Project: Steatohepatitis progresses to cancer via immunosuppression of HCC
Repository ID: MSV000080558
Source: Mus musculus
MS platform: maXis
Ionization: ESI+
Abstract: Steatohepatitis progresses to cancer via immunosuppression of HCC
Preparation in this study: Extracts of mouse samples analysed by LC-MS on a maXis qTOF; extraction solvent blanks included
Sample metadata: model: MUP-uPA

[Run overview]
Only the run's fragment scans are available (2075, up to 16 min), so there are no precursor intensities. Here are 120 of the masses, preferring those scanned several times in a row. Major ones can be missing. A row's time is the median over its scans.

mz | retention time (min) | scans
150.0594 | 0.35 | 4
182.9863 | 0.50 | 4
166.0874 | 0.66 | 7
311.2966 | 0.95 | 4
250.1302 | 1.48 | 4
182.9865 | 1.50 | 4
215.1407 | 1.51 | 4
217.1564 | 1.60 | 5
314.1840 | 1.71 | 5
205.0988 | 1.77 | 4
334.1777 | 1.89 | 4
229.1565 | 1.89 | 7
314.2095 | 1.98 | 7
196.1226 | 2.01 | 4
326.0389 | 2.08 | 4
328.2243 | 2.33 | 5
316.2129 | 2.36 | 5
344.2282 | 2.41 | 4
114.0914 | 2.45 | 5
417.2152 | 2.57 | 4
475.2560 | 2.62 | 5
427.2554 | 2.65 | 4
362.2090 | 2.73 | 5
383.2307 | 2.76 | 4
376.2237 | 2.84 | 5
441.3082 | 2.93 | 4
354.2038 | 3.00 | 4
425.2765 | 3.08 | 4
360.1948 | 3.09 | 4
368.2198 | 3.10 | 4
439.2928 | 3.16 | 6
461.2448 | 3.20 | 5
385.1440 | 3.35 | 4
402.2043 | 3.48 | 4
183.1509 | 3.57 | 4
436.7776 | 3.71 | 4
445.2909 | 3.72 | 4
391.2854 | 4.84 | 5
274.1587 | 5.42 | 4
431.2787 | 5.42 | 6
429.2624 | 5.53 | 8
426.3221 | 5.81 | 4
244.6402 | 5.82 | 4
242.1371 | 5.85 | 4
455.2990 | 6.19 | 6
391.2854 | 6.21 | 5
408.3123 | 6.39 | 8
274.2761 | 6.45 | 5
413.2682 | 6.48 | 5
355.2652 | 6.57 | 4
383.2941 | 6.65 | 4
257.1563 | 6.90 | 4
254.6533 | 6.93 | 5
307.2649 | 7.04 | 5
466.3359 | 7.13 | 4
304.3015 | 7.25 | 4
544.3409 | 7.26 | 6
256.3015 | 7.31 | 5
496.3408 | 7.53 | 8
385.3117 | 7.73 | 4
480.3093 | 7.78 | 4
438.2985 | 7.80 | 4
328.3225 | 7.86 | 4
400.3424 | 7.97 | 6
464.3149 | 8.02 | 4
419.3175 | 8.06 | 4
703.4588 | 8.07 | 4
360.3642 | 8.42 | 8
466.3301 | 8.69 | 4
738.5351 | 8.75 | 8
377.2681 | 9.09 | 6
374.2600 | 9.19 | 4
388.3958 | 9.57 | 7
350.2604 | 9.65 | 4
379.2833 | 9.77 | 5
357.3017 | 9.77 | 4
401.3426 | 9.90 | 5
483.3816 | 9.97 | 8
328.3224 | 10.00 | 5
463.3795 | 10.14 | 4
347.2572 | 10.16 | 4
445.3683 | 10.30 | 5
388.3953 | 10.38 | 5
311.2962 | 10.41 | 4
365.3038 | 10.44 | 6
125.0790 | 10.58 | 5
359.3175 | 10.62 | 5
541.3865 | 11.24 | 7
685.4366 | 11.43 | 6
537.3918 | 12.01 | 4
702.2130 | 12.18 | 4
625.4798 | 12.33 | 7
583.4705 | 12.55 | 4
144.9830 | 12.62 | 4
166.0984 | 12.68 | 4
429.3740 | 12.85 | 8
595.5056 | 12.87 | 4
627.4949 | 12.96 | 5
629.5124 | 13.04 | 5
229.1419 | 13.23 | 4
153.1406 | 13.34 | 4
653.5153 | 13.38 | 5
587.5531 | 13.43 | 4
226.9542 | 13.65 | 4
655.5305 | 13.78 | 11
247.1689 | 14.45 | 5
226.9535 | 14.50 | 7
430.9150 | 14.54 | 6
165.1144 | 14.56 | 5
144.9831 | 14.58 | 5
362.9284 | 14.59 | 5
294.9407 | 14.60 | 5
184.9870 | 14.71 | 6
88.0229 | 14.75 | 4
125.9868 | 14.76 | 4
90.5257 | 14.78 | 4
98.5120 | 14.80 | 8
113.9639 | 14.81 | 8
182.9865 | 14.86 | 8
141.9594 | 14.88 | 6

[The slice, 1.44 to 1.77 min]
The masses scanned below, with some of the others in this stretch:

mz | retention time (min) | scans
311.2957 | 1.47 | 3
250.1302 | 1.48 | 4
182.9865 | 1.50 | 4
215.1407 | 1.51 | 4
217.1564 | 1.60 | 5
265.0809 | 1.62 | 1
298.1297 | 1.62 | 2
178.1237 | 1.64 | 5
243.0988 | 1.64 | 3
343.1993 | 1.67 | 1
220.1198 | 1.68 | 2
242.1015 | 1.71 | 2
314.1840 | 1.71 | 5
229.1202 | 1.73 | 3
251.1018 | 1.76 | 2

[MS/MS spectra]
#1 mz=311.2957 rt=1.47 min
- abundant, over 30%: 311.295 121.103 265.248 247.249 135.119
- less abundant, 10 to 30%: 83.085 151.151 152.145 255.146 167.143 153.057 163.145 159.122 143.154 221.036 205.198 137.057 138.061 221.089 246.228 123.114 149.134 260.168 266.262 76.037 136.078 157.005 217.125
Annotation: A weak lead: FA 18:1 ethyl ester, C20H38O2, [M+H]+. Some main peaks are unassigned, so the spectrum may be mixed.

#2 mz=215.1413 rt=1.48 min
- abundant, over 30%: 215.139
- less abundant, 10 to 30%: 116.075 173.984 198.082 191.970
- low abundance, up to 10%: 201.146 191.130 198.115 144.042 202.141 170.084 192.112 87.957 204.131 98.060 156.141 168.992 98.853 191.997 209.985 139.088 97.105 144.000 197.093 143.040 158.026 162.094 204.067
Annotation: Tentative composition C10H19N2O3+. A better scan would help confirm this.

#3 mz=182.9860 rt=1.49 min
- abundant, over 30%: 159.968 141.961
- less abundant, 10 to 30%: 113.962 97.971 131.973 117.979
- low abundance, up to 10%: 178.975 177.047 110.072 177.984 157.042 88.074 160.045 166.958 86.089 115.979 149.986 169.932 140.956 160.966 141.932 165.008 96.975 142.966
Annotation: Likely inorganic or metal-containing ion.

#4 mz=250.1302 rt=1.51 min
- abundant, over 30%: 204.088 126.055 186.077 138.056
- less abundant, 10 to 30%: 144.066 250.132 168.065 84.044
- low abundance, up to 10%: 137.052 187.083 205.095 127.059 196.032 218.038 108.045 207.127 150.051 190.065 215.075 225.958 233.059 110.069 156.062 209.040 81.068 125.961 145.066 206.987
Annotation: Tentatively CCOC1OC(CO)C(O)C(O)C1NC(C)=O (C10H19NO6, [M+H]+).
Chance of each structure for C10H19NO6 [M+H]+:
  CCOC1OC(CO)C(O)C(O)C1NC(C)=O: 0.60
  not listed: 0.40
Assigned peaks:
  204.088 = C8H14NO5+ loss of C2H6O
  186.077 = C8H12NO4+
  168.065 = C8H10NO3+
  144.066 = C6H10NO3+ loss of C4H10O3
  138.056 = C7H8NO2+
  126.055 = C6H8NO2+
  108.045 = C6H6NO+
  84.044 = C4H6NO+ loss of C6H14O5

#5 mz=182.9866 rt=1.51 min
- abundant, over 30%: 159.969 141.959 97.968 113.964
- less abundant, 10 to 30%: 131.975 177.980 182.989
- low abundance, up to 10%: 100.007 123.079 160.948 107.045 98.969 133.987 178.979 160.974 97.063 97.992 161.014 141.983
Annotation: Likely inorganic or metal-containing ion.

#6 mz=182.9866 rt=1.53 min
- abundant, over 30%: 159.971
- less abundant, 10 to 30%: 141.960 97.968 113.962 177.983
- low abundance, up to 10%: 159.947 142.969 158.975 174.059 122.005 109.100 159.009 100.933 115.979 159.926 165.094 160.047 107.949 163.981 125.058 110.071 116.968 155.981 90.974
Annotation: Likely inorganic or metal-containing ion.

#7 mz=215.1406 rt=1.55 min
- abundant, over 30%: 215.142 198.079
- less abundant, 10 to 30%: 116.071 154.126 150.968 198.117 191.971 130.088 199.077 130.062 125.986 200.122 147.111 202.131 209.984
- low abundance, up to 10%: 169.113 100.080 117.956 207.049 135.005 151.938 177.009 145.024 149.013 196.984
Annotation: By mass alone: 130.088 C6H12NO2+, 116.071 C5H10NO2+. No formula scored well. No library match.

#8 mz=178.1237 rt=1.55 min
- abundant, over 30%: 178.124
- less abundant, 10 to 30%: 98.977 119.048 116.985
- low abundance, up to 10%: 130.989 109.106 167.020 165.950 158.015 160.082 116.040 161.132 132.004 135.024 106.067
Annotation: Tentative composition C11H16NO+. A better scan would help confirm this.

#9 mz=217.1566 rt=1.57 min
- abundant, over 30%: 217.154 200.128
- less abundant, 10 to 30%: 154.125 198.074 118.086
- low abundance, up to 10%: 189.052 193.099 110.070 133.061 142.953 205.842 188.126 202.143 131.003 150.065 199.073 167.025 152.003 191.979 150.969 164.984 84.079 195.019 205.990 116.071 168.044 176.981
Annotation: The ion is C10H21N2O3+. A better scan would help confirm this.

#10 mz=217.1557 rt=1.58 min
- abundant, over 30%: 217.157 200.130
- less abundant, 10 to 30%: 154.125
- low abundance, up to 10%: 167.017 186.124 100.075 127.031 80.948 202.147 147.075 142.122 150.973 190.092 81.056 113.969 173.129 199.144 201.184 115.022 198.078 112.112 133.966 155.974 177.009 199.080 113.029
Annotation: The ion is C10H21N2O3+. A better scan would help confirm this.

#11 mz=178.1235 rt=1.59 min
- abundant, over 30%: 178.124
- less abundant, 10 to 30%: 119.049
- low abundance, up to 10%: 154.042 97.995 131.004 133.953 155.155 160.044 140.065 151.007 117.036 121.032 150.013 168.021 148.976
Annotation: The ion is C11H16NO+. A better scan would help confirm this.

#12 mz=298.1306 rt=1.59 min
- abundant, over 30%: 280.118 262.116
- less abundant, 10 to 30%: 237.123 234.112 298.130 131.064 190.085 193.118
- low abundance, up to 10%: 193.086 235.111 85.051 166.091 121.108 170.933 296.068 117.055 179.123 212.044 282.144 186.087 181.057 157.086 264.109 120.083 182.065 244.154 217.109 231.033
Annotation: Tentative composition C14H20NO6+.
Chance of each structure for C14H19NO6 [M+H]+:
  COc1ccc(C=NC2C(O)OC(CO)C(O)C2O)cc1: 0.38
  not listed: 0.62
Assigned peaks:
  298.130 = C14H20NO6+ (precursor)
  280.118 = C14H18NO5+ loss of H2O
  234.112 = C13H16NO3+ loss of CH2O2 + H2O
  193.086 = C11H13O3+ loss of C3H7NO3
  190.085 = C11H12NO2+ loss of C3H8O4
  182.065 = C5H12NO6+ loss of C9H8
  157.086 = C8H13O3+ loss of C6H7NO3
  117.055 = C5H9O3+ loss of C9H11NO3

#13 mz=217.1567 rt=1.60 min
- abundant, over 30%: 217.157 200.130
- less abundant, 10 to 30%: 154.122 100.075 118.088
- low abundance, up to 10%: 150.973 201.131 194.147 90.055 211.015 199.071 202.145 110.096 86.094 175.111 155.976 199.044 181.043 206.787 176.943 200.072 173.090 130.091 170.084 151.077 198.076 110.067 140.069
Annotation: The ion is C10H21N2O3+. A better scan would help confirm this.

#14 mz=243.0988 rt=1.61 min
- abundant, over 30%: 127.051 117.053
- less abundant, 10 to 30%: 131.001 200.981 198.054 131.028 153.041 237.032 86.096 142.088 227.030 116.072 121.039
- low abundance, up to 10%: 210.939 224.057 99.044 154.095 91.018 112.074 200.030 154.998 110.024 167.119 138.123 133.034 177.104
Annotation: Ion C10H15N2O5+, likely [M+H]+ of C10H14N2O5; structure open.
Chance of each structure for C10H14N2O5 [M+H]+:
  Thymidine, Cc1cn(C2CC(O)C(CO)O2)c(=O)[nH]c1=O: 0.26
  not listed: 0.74
Assigned peaks:
  142.088 = C7H12NO2+ loss of C3H3NO3
  127.051 = C5H7N2O2+ loss of C5H8O3
  121.039 = C6H5N2O+ loss of C4H10O4
  117.053 = C5H9O3+ loss of C5H6N2O2
  112.074 = C6H10NO+ loss of C4H5NO4
  110.024 = C5H4NO2+ loss of C5H11NO3
  99.044 = C5H7O2+ loss of C5H8N2O3
  86.096 = C5H12N+ loss of C5H3NO5

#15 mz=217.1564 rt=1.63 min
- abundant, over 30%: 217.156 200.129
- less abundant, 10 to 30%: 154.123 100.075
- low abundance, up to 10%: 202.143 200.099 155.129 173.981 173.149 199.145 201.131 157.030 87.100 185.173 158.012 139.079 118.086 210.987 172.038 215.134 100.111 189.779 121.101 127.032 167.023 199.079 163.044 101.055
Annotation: Ion C10H21N2O3+, likely [M+H]+ of C10H20N2O3; structure open. A better scan would help confirm this.
Chance of each structure for C10H20N2O3 [M+H]+:
  2-(5-aminopentanoylamino)-3-methylbutanoic acid, CC(C)C(NC(=O)CCCCN)C(=O)O: 0.17
  not listed: 0.83
Assigned peaks:
  217.156 = C10H21N2O3+ (precursor)
  200.129 = C10H18NO3+ loss of NH3
  199.145 = C10H19N2O2+ loss of H2O
  154.123 = C9H16NO+ loss of CH5NO2
  121.101 = C9H13+
  118.086 = C5H12NO2+ loss of C5H9NO
  100.111 = C6H14N+ loss of C4H7NO3
  100.075 = C5H10NO+ loss of C5H11NO2

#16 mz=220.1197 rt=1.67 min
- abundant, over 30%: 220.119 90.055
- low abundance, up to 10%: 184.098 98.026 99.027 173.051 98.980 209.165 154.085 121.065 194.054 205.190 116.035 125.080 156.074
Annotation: Tentatively pantothenic acid, CC(C)(CO)C(O)C(=O)NCCC(=O)O or a related isomer (C9H17NO5, [M+H]+).
Chance of each structure for C9H17NO5 [M+H]+:
  pantothenic acid, CC(C)(CO)C(O)C(=O)NCCC(=O)O: 0.39
  not listed: 0.61
Assigned peaks:
  220.119 = C9H18NO5+ (precursor)
  184.098 = C9H14NO3+ loss of 2 H2O
  154.085 = C8H12NO2+
  121.065 = C8H9O+
  116.035 = C4H6NO3+ loss of C5H12O2
  90.055 = C3H8NO2+ loss of C6H10O3

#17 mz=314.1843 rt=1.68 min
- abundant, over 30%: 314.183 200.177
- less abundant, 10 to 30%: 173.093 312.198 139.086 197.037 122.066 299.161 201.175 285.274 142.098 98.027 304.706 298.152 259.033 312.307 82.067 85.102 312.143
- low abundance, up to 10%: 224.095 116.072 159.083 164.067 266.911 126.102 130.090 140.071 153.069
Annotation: By mass alone: 85.102 C6H13+, 82.067 C5H8N+. No formula scored well. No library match.

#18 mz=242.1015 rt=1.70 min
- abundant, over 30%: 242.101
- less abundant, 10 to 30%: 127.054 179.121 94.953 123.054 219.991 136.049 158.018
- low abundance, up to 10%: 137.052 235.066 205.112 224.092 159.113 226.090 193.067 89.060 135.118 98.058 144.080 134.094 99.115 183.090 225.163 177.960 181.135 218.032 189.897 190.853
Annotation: Comes out with scan 16, and the two masses fit one molecule, C9H17NO5, as [M+H]+ there and [M+Na]+ here. Without that clue: Tentative composition C11H16NO5+. A better scan would help confirm this.

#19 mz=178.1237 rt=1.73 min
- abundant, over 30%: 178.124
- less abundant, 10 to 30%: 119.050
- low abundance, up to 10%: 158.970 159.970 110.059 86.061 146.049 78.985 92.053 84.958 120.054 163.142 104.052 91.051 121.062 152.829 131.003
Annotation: The ion is C11H16NO+. A better scan would help confirm this.

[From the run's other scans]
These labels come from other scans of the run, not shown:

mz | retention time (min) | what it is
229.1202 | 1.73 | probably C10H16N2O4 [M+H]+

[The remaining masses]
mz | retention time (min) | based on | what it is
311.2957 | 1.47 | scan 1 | tentatively FA 18:1 ethyl ester, C20H38O2 [M+H]+ (the spectrum may be mixed)
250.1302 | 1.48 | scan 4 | tentatively CCOC1OC(CO)C(O)C(O)C1NC(C)=O, C10H19NO6 [M+H]+
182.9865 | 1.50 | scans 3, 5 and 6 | probably an inorganic or metal-containing ion
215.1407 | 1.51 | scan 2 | tentatively C10H19N2O3+
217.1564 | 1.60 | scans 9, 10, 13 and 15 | probably C10H20N2O3 [M+H]+
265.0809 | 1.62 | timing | probably [M+Na]+ of the molecule that gives 243.0988 (C10H14N2O5)
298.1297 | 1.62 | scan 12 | tentatively C14H20NO6+
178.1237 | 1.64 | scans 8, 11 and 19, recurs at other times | tentatively C11H16NO+ (perhaps background, or a peak's tail)
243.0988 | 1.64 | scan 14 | probably C10H14N2O5 [M+H]+
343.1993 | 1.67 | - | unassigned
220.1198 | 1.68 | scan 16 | tentatively pantothenic acid or an isomer, C9H17NO5 [M+H]+
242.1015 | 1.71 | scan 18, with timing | tentatively C11H16NO5+, though it may just be [M+Na]+ of the molecule that gives 220.1198 (tentatively pantothenic acid or an isomer)
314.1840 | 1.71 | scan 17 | unassigned
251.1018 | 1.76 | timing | probably [M+Na]+ of the molecule that gives 229.1202 (C10H16N2O4)

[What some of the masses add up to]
- At 1.64 min, 2 masses probably come from one molecule, C10H14N2O5: 243.0988 [M+H]+ and 265.0809 [M+Na]+.
- At 1.73 min, 2 masses probably come from one molecule, C10H16N2O4: 229.1202 [M+H]+ and 251.1018 [M+Na]+.